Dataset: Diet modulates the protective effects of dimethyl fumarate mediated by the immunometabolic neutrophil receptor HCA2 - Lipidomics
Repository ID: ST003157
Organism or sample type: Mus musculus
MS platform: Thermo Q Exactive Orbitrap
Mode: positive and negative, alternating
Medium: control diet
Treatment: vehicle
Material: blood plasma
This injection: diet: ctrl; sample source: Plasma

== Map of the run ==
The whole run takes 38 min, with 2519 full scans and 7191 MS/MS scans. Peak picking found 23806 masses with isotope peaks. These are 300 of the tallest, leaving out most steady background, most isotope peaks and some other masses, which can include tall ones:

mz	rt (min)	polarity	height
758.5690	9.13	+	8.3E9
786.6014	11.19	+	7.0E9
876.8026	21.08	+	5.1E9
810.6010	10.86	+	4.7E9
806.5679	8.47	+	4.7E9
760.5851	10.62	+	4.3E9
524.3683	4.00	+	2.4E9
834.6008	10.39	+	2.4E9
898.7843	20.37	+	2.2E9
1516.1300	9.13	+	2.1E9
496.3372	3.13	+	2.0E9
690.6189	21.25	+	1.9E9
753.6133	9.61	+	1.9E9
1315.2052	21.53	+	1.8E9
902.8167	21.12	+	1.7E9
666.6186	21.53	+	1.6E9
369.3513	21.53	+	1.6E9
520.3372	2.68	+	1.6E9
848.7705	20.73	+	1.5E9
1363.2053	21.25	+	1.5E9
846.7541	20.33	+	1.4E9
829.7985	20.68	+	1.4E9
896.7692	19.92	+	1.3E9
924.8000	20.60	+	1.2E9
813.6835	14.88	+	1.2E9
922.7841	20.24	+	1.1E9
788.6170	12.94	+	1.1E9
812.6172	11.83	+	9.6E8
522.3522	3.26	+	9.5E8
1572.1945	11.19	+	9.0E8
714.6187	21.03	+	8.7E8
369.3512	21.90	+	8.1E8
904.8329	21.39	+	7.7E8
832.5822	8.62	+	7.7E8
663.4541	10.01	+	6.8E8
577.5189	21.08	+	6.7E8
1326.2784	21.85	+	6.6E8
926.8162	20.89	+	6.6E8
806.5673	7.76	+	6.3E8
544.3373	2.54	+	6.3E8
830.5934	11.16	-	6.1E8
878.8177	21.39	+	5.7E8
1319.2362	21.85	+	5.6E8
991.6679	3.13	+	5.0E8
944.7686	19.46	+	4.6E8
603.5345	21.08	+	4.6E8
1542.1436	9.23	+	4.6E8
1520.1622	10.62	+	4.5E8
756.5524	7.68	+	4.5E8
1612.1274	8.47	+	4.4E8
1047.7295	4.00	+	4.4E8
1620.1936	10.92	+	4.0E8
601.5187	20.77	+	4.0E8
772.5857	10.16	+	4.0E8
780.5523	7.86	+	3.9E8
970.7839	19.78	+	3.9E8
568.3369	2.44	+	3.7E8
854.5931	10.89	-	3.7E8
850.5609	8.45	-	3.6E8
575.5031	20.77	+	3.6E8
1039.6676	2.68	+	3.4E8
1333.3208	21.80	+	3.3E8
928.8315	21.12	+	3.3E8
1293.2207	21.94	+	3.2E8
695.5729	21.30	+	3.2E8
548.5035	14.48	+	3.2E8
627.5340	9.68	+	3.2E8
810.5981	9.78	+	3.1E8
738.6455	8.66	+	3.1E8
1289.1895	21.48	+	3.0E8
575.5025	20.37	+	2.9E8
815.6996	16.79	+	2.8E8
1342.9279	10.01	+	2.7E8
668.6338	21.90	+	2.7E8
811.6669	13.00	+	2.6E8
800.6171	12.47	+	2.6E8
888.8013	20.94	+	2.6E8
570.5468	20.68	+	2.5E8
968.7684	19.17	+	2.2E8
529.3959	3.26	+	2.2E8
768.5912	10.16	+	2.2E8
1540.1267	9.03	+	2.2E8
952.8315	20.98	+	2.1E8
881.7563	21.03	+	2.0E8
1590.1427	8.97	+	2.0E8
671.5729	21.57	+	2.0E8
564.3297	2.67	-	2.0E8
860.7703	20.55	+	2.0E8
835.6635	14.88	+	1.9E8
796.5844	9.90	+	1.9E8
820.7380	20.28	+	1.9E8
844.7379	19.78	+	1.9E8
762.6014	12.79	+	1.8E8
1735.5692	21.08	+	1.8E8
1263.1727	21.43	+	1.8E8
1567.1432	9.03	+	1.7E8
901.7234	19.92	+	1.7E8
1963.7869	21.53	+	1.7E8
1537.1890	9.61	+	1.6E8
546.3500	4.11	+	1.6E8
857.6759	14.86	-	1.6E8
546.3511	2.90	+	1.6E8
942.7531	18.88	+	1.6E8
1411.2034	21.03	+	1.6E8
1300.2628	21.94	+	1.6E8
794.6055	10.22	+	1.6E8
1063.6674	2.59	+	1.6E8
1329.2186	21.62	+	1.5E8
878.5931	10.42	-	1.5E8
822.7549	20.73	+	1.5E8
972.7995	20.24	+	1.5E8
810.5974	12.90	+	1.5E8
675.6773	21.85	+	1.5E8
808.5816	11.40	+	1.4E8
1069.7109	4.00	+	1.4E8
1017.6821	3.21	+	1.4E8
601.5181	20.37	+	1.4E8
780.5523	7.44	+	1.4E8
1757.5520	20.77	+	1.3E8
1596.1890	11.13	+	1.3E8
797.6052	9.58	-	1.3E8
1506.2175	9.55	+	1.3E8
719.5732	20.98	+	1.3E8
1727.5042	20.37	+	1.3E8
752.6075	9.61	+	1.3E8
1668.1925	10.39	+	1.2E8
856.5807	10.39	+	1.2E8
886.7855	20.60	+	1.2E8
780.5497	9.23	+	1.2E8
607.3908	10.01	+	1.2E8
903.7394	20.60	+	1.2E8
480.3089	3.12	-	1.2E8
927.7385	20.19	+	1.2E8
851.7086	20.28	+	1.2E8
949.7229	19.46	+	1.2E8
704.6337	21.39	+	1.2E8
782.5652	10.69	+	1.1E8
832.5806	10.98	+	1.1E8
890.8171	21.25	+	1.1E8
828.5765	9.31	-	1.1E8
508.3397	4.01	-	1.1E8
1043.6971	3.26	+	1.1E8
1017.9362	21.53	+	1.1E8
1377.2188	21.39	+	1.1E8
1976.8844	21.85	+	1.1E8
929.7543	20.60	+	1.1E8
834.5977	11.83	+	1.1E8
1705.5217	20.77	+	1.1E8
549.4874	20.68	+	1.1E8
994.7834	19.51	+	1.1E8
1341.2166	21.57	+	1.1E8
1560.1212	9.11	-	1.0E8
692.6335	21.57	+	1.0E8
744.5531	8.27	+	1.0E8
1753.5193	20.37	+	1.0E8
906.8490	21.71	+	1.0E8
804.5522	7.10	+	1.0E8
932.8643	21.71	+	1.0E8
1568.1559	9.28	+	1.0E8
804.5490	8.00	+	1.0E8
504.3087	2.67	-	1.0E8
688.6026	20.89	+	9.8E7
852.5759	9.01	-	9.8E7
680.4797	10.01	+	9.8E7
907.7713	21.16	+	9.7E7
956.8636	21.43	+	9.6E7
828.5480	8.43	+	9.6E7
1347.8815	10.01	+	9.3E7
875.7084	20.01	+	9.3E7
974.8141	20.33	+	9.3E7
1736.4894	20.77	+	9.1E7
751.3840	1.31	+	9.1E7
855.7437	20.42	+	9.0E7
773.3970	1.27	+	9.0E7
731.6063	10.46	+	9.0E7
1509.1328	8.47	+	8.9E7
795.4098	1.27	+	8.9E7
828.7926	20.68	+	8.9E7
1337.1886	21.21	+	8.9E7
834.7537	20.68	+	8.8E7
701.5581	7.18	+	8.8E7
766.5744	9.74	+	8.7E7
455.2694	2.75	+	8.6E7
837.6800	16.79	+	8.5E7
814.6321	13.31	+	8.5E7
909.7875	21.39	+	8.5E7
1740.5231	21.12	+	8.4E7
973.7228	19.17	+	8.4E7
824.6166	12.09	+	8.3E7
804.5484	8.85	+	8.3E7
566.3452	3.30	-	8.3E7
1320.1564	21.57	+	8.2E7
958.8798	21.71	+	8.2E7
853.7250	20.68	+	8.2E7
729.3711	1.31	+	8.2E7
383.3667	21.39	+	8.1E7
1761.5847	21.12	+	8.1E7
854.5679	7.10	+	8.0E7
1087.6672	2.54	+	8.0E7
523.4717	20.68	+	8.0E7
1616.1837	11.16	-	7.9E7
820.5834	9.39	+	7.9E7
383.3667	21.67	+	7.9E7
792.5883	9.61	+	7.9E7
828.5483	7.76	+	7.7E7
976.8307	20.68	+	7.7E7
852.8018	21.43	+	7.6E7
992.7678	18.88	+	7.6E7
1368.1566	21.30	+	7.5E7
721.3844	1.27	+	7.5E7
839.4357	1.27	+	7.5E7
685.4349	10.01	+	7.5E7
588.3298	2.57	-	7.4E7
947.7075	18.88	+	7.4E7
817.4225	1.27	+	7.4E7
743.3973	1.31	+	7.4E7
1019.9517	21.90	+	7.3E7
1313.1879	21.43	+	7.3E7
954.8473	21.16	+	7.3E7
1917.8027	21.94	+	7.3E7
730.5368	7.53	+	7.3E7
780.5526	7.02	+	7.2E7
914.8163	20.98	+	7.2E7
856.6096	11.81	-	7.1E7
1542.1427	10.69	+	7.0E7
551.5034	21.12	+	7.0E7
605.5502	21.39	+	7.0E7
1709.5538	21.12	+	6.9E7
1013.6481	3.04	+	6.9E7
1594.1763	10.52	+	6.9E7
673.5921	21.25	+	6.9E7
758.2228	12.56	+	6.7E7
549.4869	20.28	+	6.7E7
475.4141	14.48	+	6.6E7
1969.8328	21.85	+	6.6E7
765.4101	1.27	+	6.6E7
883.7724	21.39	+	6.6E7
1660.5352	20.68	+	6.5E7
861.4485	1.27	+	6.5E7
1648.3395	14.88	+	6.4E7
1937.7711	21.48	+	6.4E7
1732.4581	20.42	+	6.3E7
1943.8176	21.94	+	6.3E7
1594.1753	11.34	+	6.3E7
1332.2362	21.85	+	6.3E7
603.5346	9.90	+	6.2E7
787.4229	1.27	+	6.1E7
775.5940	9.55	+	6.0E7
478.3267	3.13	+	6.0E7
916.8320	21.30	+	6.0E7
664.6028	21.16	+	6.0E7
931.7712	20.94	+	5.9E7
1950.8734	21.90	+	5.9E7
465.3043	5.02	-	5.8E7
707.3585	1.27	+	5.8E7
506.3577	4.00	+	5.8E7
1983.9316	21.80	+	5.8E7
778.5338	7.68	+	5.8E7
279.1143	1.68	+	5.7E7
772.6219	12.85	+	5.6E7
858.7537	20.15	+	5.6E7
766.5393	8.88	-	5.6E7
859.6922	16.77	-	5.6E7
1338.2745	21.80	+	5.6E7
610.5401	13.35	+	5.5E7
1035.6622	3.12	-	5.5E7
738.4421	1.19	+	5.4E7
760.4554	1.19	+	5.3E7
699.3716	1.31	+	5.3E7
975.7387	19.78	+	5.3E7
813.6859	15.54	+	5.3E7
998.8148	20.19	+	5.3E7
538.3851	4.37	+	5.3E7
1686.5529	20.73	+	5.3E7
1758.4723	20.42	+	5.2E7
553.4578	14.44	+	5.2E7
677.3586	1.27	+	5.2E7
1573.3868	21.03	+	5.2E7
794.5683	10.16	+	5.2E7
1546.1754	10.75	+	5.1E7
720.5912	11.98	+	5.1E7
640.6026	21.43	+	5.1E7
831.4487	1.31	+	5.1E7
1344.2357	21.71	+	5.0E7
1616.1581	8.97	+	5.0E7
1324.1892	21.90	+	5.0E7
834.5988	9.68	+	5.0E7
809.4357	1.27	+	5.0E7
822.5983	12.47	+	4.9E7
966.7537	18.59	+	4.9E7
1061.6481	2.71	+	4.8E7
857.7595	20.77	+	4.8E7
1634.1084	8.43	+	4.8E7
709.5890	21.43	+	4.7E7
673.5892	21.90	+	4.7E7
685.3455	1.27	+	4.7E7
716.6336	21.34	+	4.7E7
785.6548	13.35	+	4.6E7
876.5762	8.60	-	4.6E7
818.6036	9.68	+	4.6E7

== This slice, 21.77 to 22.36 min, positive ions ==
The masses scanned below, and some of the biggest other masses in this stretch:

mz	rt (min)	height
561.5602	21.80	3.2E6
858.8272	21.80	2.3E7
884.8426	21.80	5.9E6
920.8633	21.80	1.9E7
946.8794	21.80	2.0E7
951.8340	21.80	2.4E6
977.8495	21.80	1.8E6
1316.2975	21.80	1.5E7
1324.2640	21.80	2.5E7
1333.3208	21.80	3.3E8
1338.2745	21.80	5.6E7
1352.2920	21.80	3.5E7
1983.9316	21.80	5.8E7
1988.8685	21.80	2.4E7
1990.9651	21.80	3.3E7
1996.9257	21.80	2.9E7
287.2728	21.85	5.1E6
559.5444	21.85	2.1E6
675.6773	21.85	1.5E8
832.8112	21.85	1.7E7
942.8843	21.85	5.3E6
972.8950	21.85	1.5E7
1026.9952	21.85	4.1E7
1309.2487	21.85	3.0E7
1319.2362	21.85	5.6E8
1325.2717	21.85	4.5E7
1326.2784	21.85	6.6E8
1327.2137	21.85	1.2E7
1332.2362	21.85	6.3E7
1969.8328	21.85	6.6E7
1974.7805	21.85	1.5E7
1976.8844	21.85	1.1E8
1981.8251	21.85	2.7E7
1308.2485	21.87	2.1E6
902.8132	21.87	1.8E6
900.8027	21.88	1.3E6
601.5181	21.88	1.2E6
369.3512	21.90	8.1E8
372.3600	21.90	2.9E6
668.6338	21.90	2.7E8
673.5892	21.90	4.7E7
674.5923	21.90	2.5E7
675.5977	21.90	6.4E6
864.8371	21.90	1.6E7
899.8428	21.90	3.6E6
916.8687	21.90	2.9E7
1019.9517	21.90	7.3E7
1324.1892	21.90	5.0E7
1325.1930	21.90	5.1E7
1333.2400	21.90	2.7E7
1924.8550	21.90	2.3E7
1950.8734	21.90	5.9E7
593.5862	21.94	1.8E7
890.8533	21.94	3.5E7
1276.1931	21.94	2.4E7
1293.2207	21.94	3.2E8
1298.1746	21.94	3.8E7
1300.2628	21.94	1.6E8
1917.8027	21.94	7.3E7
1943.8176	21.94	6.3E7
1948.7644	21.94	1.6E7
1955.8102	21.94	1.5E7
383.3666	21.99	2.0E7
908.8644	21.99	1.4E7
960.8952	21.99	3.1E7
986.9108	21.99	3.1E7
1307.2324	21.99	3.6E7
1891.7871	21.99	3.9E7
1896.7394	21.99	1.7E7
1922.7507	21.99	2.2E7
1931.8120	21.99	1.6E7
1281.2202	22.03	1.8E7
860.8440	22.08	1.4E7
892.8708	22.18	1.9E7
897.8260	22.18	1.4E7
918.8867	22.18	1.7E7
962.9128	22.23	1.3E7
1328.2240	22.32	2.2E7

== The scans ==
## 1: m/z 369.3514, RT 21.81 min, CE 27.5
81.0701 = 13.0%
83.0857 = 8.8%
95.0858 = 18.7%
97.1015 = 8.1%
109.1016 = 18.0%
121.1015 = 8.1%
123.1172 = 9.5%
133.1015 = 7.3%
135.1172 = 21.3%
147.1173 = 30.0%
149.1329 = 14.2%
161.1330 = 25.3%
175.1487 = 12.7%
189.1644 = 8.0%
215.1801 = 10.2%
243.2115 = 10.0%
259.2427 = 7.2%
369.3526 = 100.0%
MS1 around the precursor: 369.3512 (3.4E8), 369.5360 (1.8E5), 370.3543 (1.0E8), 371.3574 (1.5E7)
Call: Ion formula C27H45+; adduct and structure open. (p = 1.00).
Annotated peaks:
81.0701: C6H9+
83.0857: C6H11+
95.0858: C7H11+
97.1015: C7H13+
109.1016: C8H13+
121.1015: C9H13+
123.1172: C9H15+
133.1015: C10H13+
135.1172: C10H15+
147.1173: C11H15+
149.1329: C11H17+
161.1330: C12H17+
175.1487: C13H19+
189.1644: C14H21+
215.1801: C16H23+
243.2115: C18H27+
259.2427: C19H31+
369.3526: C27H45+ precursor

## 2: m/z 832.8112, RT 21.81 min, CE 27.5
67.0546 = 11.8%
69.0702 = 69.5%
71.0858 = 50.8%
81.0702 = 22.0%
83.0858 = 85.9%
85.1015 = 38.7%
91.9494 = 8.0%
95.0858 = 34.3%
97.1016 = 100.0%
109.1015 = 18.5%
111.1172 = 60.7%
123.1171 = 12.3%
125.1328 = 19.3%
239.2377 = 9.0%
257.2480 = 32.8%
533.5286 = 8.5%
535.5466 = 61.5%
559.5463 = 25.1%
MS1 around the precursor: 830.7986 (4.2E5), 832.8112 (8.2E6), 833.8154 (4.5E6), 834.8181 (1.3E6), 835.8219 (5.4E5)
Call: Ion formula probably C54H106NO4+. (p = 0.69).
Annotated peaks:
67.0546: C5H7+
69.0702: C5H9+
71.0858: C5H11+
81.0702: C6H9+
83.0858: C6H11+
85.1015: C6H13+
95.0858: C7H11+
97.1016: C7H13+
109.1015: C8H13+
111.1172: C8H15+
123.1171: C9H15+
125.1328: C9H17+
239.2377: C16H31O+
257.2480: C16H33O2+
533.5286: C36H69O2+
535.5466: C36H71O2+
559.5463: C38H71O2+

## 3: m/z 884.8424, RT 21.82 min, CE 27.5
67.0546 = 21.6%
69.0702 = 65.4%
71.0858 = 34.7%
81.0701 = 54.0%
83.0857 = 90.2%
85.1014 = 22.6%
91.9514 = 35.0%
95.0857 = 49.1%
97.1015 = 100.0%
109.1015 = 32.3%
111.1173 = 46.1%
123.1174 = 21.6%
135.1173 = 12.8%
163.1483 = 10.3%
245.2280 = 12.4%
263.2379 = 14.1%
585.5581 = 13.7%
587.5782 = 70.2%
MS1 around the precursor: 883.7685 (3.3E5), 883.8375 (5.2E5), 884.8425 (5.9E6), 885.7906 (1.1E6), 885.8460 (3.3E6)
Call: Small ions: 163.1483 C12H19+, 135.1173 C10H15+, 123.1174 C9H15+, 111.1173 C8H15+, 109.1015 C8H13+, 97.1015 C7H13+, 95.0857 C7H11+, 85.1014 C6H13+, 83.0857 C6H11+, 81.0701 C6H9+, 71.0858 C5H11+, 69.0702 C5H9+, 67.0546 C5H7+.

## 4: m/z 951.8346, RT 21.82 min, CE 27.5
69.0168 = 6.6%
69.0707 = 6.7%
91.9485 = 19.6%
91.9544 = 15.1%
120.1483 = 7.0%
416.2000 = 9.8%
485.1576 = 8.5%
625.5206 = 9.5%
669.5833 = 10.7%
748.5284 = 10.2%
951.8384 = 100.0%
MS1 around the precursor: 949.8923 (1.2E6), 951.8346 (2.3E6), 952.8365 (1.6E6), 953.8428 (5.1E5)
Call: Ion formula C60H112NaO6+; adduct and structure open. This ion alone may not settle the call.

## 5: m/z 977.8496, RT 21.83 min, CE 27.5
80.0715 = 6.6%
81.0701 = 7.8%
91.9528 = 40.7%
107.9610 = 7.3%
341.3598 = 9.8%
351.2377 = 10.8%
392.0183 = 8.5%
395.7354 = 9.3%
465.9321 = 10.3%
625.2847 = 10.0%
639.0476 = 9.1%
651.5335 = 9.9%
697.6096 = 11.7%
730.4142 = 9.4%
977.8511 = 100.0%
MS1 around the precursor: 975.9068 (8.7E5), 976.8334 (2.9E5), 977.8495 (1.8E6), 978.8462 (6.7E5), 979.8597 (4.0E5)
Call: Ion formula C62H114NaO6+; adduct and structure open. This ion alone may not settle the call.

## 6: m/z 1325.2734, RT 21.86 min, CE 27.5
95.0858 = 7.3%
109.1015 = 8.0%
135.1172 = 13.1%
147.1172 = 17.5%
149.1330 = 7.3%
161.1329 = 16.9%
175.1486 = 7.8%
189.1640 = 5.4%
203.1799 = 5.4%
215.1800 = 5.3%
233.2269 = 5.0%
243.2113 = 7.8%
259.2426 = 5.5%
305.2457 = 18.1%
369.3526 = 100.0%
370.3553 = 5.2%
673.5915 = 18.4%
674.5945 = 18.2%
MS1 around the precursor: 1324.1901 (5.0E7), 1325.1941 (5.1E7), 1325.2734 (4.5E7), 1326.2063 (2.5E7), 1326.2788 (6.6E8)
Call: Small ions: 161.1329 C12H17+, 149.1330 C11H17+, 147.1172 C11H15+, 135.1172 C10H15+, 109.1015 C8H13+, 95.0858 C7H11+. The spectrum may be mixed.

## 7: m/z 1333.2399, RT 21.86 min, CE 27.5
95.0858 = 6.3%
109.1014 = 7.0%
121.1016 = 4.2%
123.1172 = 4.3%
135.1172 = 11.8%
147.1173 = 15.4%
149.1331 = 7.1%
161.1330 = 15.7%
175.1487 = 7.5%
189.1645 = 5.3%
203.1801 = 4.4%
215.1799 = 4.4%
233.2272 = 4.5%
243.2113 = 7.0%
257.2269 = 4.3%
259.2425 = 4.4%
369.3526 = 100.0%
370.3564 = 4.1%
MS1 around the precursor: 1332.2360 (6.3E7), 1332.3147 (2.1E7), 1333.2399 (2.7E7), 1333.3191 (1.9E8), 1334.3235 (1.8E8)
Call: Small ions: 161.1330 C12H17+, 149.1331 C11H17+, 147.1173 C11H15+, 135.1172 C10H15+, 109.1014 C8H13+, 95.0858 C7H11+. The spectrum may be mixed.

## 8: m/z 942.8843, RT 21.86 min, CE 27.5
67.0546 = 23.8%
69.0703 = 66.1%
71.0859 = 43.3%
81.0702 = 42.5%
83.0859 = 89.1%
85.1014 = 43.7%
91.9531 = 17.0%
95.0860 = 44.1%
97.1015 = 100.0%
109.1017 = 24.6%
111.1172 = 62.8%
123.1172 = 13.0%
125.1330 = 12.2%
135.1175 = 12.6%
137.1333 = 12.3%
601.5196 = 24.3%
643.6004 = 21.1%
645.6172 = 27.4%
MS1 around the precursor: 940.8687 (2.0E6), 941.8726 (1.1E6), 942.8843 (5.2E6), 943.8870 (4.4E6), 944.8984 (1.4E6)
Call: Ion formula probably C61H116NO5+. This ion alone may not settle the call. (p = 0.59).
Annotated peaks:
67.0546: C5H7+
69.0703: C5H9+
71.0859: C5H11+
81.0702: C6H9+
83.0859: C6H11+
85.1014: C6H13+
95.0860: C7H11+
97.1015: C7H13+
109.1017: C8H13+
111.1172: C8H15+
123.1172: C9H15+
125.1330: C9H17+
135.1175: C10H15+
137.1333: C10H17+
601.5196: C39H69O4+
643.6004: C43H79O3+
645.6172: C43H81O3+

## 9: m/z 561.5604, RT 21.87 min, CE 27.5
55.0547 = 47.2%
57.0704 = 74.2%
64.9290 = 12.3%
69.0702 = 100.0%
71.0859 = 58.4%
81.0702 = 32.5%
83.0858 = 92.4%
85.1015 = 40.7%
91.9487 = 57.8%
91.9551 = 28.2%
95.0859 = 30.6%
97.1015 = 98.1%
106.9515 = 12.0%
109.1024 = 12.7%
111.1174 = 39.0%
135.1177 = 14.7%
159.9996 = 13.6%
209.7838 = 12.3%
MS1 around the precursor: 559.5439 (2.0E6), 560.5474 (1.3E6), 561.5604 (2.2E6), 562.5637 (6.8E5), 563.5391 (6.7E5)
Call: Ion formula probably C38H73O2+. (p = 0.76).
Annotated peaks:
55.0547: C4H7+
57.0704: C4H9+
69.0702: C5H9+
71.0859: C5H11+
81.0702: C6H9+
83.0858: C6H11+
85.1015: C6H13+
95.0859: C7H11+
97.1015: C7H13+
109.1024: C8H13+
111.1174: C8H15+
135.1177: C10H15+

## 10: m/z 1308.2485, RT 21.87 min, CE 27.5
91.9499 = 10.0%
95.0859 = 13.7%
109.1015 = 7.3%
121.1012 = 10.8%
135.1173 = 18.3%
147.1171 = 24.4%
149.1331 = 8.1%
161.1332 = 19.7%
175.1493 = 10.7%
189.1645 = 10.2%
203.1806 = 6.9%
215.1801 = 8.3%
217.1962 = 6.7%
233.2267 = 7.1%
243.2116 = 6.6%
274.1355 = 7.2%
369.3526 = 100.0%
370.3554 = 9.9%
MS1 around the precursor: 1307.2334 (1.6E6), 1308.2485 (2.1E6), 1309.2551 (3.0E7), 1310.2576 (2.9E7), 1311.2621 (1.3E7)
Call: Small ions: 161.1332 C12H17+, 149.1331 C11H17+, 147.1171 C11H15+, 135.1173 C10H15+, 121.1012 C9H13+, 109.1015 C8H13+, 95.0859 C7H11+.

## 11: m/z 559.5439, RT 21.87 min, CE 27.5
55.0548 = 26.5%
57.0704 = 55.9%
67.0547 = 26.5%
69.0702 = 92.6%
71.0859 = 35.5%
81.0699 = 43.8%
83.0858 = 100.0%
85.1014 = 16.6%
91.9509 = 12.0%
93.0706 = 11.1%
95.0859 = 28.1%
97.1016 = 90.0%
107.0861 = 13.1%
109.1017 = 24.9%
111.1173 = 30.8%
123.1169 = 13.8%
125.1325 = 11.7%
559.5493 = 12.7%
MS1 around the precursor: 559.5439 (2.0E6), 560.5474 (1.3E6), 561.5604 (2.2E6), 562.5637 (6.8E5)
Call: Comes out with scan 2, whose fragments include this mass, so it may be a piece formed before the scan. Without that clue: Ranked ion formulas (unconfirmed): C38H71O2+ 0.83. Assuming C38H71O2+: fragment formulas: 125.1325 C9H17+, 123.1169 C9H15+, 111.1173 C8H15+, 109.1017 C8H13+, 107.0861 C8H11+, 97.1016 C7H13+, 95.0859 C7H11+, 93.0706 C7H9+, 85.1014 C6H13+, 83.0858 C6H11+, 81.0699 C6H9+, 71.0859 C5H11+, 69.0702 C5H9+, 67.0547 C5H7+, 57.0704 C4H9+, 55.0548 C4H7+.

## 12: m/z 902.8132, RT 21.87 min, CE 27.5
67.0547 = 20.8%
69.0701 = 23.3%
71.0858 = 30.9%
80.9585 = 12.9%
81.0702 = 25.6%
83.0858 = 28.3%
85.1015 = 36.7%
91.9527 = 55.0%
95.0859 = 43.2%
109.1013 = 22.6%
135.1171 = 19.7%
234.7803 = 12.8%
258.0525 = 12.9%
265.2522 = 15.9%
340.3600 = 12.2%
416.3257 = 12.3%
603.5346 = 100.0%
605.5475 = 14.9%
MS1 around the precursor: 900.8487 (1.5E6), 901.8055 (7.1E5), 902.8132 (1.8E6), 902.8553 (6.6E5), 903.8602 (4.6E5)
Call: Ion formula probably C57H108NO6+.
Annotated peaks:
67.0547: C5H7+
69.0701: C5H9+
71.0858: C5H11+
81.0702: C6H9+
83.0858: C6H11+
85.1015: C6H13+
95.0859: C7H11+
109.1013: C8H13+
135.1171: C10H15+
265.2522: C18H33O+
340.3600: C22H46NO+
603.5346: C39H71O4+

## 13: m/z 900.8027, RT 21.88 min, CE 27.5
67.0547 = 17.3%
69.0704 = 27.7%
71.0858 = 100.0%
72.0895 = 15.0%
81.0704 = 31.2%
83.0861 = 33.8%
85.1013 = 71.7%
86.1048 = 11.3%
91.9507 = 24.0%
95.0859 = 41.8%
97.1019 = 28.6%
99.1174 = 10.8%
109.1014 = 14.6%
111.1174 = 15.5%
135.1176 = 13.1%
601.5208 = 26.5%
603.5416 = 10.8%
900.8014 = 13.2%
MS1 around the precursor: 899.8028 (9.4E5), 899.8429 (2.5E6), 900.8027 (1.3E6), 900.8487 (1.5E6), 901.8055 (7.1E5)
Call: Ion formula probably C57H106NO6+. The spectrum may be mixed.
Annotated peaks:
67.0547: C5H7+
69.0704: C5H9+
71.0858: C5H11+
81.0704: C6H9+
83.0861: C6H11+
85.1013: C6H13+
95.0859: C7H11+
97.1019: C7H13+
99.1174: C7H15+
109.1014: C8H13+
111.1174: C8H15+
135.1176: C10H15+
601.5208: C39H69O4+
900.8014: C57H106NO6+ precursor

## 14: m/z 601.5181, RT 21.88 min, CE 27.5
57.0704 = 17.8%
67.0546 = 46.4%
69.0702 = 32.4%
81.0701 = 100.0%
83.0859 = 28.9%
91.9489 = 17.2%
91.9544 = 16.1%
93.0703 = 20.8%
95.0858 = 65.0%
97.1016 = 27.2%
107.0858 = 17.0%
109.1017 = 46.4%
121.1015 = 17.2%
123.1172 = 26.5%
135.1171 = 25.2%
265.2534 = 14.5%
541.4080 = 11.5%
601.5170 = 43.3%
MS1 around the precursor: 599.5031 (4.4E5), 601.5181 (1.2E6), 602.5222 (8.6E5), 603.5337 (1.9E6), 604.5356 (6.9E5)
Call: C39H69O4+; most likely C39H70O5 as [M+H-H2O]+. No structure assigned. (p = 0.89). Likely class: Glycerolipids.
Annotated peaks:
57.0704: C4H9+
67.0546: C5H7+
69.0702: C5H9+
81.0701: C6H9+
83.0859: C6H11+
93.0703: C7H9+
95.0858: C7H11+
97.1016: C7H13+
107.0858: C8H11+
109.1017: C8H13+
121.1015: C9H13+
123.1172: C9H15+
135.1171: C10H15+
265.2534: C18H33O+
601.5170: C39H69O4+ precursor

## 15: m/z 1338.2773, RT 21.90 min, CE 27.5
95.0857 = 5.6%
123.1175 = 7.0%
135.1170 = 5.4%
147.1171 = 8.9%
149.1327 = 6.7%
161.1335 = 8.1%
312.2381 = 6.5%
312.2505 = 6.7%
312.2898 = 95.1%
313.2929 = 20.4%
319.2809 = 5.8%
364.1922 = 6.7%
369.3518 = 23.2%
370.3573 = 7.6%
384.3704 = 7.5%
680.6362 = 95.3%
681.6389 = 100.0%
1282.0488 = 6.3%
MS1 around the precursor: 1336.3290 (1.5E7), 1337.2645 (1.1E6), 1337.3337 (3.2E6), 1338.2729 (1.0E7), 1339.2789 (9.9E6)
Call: Small ions: 161.1335 C12H17+, 149.1327 C11H17+, 147.1171 C11H15+, 135.1170 C10H15+, 123.1175 C9H15+, 95.0857 C7H11+.

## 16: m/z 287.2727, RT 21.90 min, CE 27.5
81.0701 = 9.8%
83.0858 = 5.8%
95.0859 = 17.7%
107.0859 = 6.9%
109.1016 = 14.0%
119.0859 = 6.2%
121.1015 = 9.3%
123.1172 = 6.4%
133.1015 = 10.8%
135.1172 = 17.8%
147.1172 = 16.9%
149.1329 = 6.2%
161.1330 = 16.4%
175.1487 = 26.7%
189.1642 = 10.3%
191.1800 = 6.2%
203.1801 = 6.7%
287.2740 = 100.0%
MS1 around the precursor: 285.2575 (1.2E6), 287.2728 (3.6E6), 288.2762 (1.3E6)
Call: Ion formula C21H35+; adduct and structure open. (p = 0.99).
Annotated peaks:
81.0701: C6H9+
83.0858: C6H11+
95.0859: C7H11+
107.0859: C8H11+
109.1016: C8H13+
119.0859: C9H11+
121.1015: C9H13+
123.1172: C9H15+
133.1015: C10H13+
135.1172: C10H15+
147.1172: C11H15+
149.1329: C11H17+
161.1330: C12H17+
175.1487: C13H19+
189.1642: C14H21+
191.1800: C14H23+
203.1801: C15H23+
287.2740: C21H35+ precursor

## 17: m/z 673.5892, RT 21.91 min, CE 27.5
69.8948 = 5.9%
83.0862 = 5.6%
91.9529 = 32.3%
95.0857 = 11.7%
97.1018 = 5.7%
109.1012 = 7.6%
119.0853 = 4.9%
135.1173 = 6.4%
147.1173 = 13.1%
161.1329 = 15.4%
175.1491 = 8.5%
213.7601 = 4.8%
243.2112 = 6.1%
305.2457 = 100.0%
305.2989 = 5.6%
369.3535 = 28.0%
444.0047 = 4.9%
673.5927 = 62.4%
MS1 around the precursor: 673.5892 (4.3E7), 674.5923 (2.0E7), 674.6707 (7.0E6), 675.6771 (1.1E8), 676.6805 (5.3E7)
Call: C45H78NaO2+; most likely C45H78O2 as [M+Na]+. No structure assigned. (p = 0.78).
Annotated peaks:
83.0862: C6H11+
95.0857: C7H11+
97.1018: C7H13+
109.1012: C8H13+
119.0853: C9H11+
135.1173: C10H15+
147.1173: C11H15+
161.1329: C12H17+
175.1491: C13H19+
243.2112: C18H27+
305.2457: C18H34NaO2+
369.3535: C27H45+
673.5927: C45H78NaO2+ precursor

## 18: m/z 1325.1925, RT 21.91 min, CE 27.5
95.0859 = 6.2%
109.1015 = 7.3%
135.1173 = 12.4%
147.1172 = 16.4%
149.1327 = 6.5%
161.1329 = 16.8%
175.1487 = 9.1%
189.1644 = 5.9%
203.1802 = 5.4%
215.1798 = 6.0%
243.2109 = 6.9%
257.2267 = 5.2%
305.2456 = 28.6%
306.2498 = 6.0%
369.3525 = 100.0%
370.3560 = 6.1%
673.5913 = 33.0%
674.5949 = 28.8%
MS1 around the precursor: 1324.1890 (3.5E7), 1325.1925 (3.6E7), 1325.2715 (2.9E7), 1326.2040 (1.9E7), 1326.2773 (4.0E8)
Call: Ion formula probably C90H156NaO4+. What was isolated is the M+1 isotope of that ion. (p = 0.73)

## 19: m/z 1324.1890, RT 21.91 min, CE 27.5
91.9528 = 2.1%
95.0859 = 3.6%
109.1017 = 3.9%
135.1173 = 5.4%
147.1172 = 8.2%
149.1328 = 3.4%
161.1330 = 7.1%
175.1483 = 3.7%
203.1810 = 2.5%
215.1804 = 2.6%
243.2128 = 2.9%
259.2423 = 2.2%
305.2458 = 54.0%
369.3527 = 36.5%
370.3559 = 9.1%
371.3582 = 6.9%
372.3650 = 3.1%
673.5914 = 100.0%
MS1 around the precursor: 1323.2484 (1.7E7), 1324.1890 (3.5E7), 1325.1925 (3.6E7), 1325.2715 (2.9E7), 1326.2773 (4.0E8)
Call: Elutes with scan 17, and together they fit one molecule, C45H78O2, as [M+Na]+ there and [2M+Na]+ here. The ion is then C90H156NaO4+.

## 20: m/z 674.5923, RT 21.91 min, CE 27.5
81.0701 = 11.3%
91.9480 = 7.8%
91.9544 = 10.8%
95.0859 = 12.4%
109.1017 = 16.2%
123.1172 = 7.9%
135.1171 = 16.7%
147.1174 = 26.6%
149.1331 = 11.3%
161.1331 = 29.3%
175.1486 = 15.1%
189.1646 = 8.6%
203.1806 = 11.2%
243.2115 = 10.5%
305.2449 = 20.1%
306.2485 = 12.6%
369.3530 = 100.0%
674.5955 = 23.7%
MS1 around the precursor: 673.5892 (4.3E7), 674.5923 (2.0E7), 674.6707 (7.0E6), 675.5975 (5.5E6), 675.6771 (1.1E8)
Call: Likely the lipid CE 18:1 (C45H78O2, [M+Na]+). What was isolated is the M+1 isotope of that ion. (p = 0.76)

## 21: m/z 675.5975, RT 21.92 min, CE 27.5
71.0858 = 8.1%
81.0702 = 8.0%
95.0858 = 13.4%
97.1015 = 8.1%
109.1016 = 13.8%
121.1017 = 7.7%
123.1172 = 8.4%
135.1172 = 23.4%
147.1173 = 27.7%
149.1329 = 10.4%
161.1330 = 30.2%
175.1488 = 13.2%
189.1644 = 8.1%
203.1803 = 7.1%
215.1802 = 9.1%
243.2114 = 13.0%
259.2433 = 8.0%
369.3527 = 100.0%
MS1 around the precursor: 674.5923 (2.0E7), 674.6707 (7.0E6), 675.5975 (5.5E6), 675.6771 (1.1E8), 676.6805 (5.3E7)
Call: Ion formula probably C45H78NaO2+. What was isolated is the M+2 isotope of that ion. (p = 0.50) The spectrum may be mixed.

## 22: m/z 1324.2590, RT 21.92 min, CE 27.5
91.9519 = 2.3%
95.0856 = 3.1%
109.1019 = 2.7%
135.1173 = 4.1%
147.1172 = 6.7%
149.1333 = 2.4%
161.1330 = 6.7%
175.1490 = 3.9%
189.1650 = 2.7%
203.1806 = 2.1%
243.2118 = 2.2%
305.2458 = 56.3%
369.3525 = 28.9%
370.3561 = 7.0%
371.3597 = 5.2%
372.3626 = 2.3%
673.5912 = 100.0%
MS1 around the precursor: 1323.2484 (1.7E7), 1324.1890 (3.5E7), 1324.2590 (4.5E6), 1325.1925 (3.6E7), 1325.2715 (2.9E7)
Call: Small ions: 161.1330 C12H17+, 147.1172 C11H15+. The spectrum may be mixed.

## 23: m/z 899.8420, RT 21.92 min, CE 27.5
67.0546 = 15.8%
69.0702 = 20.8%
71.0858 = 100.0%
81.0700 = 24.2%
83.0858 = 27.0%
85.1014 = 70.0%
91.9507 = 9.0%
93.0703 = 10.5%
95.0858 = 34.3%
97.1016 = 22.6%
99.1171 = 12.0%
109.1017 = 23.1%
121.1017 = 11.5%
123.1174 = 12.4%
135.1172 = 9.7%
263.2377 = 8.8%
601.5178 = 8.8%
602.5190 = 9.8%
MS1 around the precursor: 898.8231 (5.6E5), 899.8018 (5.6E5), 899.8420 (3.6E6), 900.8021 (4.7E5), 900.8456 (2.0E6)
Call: Ion formula probably C59H111O5+. This ion alone may not settle the call. (p = 0.74).
Annotated peaks:
67.0546: C5H7+
69.0702: C5H9+
71.0858: C5H11+
81.0700: C6H9+
83.0858: C6H11+
85.1014: C6H13+
93.0703: C7H9+
95.0858: C7H11+
97.1016: C7H13+
99.1171: C7H15+
109.1017: C8H13+
121.1017: C9H13+
123.1174: C9H15+
135.1172: C10H15+
263.2377: C18H31O+
601.5178: C39H69O4+

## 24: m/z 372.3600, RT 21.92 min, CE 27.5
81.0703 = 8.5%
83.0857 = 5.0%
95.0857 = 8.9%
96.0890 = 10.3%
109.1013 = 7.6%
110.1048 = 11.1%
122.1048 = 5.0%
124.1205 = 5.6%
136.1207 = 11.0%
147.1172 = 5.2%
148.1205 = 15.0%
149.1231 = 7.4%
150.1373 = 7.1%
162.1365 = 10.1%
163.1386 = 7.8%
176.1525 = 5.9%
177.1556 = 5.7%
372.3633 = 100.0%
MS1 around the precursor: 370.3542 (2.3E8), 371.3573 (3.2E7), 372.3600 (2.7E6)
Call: Small ions: 147.1172 C11H15+, 109.1013 C8H13+, 95.0857 C7H11+, 83.0857 C6H11+, 81.0703 C6H9+.

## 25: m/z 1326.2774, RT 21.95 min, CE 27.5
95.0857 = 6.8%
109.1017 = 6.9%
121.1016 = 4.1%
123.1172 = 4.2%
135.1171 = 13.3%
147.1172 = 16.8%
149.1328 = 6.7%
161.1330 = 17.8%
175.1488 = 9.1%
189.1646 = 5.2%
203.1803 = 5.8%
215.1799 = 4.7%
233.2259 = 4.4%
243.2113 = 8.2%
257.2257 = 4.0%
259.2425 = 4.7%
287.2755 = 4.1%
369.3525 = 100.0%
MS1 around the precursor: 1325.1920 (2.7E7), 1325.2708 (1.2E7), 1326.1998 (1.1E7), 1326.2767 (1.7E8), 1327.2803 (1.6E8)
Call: Small ions: 161.1330 C12H17+, 149.1328 C11H17+, 147.1172 C11H15+, 135.1171 C10H15+, 109.1017 C8H13+, 95.0857 C7H11+.

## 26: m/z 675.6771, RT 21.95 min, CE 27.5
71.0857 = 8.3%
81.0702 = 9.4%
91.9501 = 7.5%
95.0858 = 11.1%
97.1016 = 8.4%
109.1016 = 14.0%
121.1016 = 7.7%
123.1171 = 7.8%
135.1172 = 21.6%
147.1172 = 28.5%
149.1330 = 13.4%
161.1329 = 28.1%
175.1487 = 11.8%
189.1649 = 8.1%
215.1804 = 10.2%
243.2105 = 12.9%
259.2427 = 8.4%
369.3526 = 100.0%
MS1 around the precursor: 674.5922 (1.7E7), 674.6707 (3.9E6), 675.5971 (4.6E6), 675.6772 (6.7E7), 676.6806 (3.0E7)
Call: Ranked ion formulas (unconfirmed): C49H87+ 0.48; C44H87N2O2+ 0.44. Small ions: 161.1329 C12H17+, 149.1330 C11H17+, 147.1172 C11H15+, 135.1172 C10H15+, 123.1171 C9H15+, 121.1016 C9H13+, 109.1016 C8H13+, 97.1016 C7H13+, 95.0858 C7H11+, 81.0702 C6H9+, 71.0857 C5H11+.

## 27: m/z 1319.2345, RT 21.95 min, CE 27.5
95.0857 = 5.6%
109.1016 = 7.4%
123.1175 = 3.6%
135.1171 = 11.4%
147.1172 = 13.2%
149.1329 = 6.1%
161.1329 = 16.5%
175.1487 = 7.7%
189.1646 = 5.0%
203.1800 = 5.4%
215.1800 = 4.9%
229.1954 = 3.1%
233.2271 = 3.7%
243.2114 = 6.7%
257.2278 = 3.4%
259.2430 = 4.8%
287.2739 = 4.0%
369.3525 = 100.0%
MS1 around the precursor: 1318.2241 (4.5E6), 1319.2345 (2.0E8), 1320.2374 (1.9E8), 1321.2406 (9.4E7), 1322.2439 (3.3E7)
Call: A weak lead: CE 18:1, C45H78O2, [2M+NH4]+. This ion alone may not settle the call. (p = 0.52).
Annotated peaks:
95.0857: C7H11+
109.1016: C8H13+
135.1171: C10H15+
147.1172: C11H15+
149.1329: C11H17+
161.1329: C12H17+
175.1487: C13H19+
189.1646: C14H21+
203.1800: C15H23+
215.1800: C16H23+
243.2114: C18H27+
259.2430: C19H31+
287.2739: C21H35+
369.3525: C27H45+

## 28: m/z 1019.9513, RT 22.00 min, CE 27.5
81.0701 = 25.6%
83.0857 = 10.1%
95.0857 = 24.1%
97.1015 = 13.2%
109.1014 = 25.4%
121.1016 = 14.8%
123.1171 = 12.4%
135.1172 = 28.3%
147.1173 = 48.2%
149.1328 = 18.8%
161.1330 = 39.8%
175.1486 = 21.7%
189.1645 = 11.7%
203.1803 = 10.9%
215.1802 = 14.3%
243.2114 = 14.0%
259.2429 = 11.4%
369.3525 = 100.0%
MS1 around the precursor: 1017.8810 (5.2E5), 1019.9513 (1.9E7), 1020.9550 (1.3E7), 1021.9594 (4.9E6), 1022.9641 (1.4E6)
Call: Small ions: 161.1330 C12H17+, 149.1328 C11H17+, 147.1173 C11H15+, 135.1172 C10H15+, 123.1171 C9H15+, 121.1016 C9H13+, 109.1014 C8H13+, 97.1015 C7H13+, 95.0857 C7H11+, 83.0857 C6H11+, 81.0701 C6H9+.

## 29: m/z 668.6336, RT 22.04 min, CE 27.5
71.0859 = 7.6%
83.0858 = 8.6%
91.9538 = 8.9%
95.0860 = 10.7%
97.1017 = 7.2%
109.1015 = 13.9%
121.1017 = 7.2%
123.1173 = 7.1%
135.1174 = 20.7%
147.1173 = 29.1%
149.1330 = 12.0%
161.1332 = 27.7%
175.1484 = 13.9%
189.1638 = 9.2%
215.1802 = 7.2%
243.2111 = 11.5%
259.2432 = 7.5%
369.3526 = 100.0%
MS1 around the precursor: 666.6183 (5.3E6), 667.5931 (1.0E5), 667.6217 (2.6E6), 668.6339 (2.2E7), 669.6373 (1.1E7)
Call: Appears at about the same time as scan 27, and the two masses fit one molecule, C45H78O2, as [2M+NH4]+ there and [M+NH4]+ here. Lipid: CE 18:1 (C45H78O2, [M+NH4]+). Double-bond position and branching are not determined.
Annotated peaks:
71.0859: C5H11+
83.0858: C6H11+
95.0860: C7H11+
97.1017: C7H13+
109.1015: C8H13+
121.1017: C9H13+
123.1173: C9H15+
135.1174: C10H15+
147.1173: C11H15+
149.1330: C11H17+
161.1332: C12H17+
175.1484: C13H19+
189.1638: C14H21+
215.1802: C16H23+
243.2111: C18H27+
259.2432: C19H31+
369.3526: C27H45+

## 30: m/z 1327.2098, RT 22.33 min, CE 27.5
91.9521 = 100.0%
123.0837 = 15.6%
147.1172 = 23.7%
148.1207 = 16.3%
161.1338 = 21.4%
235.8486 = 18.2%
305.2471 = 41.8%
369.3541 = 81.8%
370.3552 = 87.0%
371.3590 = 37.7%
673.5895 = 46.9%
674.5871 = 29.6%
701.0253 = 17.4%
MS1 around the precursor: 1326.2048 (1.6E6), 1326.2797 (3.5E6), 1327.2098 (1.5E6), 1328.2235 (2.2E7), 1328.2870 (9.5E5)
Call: Small ions: 161.1338 C12H17+, 147.1172 C11H15+.

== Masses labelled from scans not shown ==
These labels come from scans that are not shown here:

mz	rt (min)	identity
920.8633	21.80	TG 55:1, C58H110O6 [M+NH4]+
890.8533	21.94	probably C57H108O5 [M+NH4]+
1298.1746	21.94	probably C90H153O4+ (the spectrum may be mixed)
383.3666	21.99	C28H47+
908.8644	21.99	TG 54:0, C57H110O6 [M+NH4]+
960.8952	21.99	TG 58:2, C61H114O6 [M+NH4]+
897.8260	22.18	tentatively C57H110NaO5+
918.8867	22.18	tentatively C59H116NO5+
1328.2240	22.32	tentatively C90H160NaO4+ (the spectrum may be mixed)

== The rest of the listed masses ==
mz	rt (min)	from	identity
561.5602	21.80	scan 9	tentatively C38H73O2+
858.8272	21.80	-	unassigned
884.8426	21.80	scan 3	unassigned
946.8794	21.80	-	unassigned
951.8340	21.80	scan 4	probably C60H112NaO6+
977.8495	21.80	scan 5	probably C62H114NaO6+
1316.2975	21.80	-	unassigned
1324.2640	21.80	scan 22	unassigned
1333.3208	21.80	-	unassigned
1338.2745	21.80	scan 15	unassigned
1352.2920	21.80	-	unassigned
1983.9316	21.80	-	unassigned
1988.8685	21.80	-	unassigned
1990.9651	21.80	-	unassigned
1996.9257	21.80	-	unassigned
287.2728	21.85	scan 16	C21H35+
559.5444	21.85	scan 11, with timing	probably an in-source fragment of the molecule that gives 832.8112 (tentatively C54H106NO4+)
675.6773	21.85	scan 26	unassigned
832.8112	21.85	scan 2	tentatively C54H106NO4+
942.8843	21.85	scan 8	tentatively C61H116NO5+
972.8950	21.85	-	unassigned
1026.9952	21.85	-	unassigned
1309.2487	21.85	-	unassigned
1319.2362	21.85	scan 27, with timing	probably [2M+NH4]+ of the molecule that gives 668.6338 (CE 18:1)
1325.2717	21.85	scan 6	unassigned
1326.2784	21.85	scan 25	unassigned
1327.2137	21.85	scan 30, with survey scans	probably an isotope peak of 1324.1892
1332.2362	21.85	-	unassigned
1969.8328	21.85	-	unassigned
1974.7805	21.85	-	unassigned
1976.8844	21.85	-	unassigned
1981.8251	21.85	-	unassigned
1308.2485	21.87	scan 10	unassigned
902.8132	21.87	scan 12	tentatively C57H108NO6+
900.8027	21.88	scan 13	tentatively C57H106NO6+ (the spectrum may be mixed)
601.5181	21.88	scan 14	probably C39H70O5 [M+H-H2O]+
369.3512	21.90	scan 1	C27H45+
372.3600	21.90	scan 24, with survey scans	probably an isotope peak of 369.3512
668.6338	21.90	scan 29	CE 18:1, C45H78O2 [M+NH4]+
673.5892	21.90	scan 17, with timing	probably [M+Na]+ of the molecule that gives 668.6338 (CE 18:1)
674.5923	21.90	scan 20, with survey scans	probably an isotope peak of 673.5892
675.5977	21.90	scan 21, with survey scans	probably an isotope peak of 673.5892
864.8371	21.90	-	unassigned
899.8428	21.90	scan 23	tentatively C59H111O5+
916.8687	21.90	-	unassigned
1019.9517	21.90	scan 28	unassigned
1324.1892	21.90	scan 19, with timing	probably [2M+Na]+ of the molecule that gives 668.6338 (CE 18:1)
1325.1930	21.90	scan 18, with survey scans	probably an isotope peak of 1324.1892
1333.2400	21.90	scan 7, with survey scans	probably an isotope peak of 1332.2362
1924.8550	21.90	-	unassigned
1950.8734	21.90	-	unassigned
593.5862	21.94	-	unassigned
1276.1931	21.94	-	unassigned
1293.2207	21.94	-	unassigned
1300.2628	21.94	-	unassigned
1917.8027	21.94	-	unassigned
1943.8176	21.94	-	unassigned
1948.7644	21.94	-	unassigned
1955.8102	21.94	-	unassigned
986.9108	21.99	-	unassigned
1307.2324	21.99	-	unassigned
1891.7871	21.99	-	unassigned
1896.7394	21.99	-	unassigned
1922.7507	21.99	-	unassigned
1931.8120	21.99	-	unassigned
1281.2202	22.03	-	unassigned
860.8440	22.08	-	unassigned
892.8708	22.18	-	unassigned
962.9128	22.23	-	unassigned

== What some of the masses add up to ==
- At 21.90 min, 4 masses probably come from one molecule, CE 18:1 (C45H78O2): 668.6338 [M+NH4]+, 673.5892 [M+Na]+, 1324.1892 [2M+Na]+ and 1319.2362 [2M+NH4]+.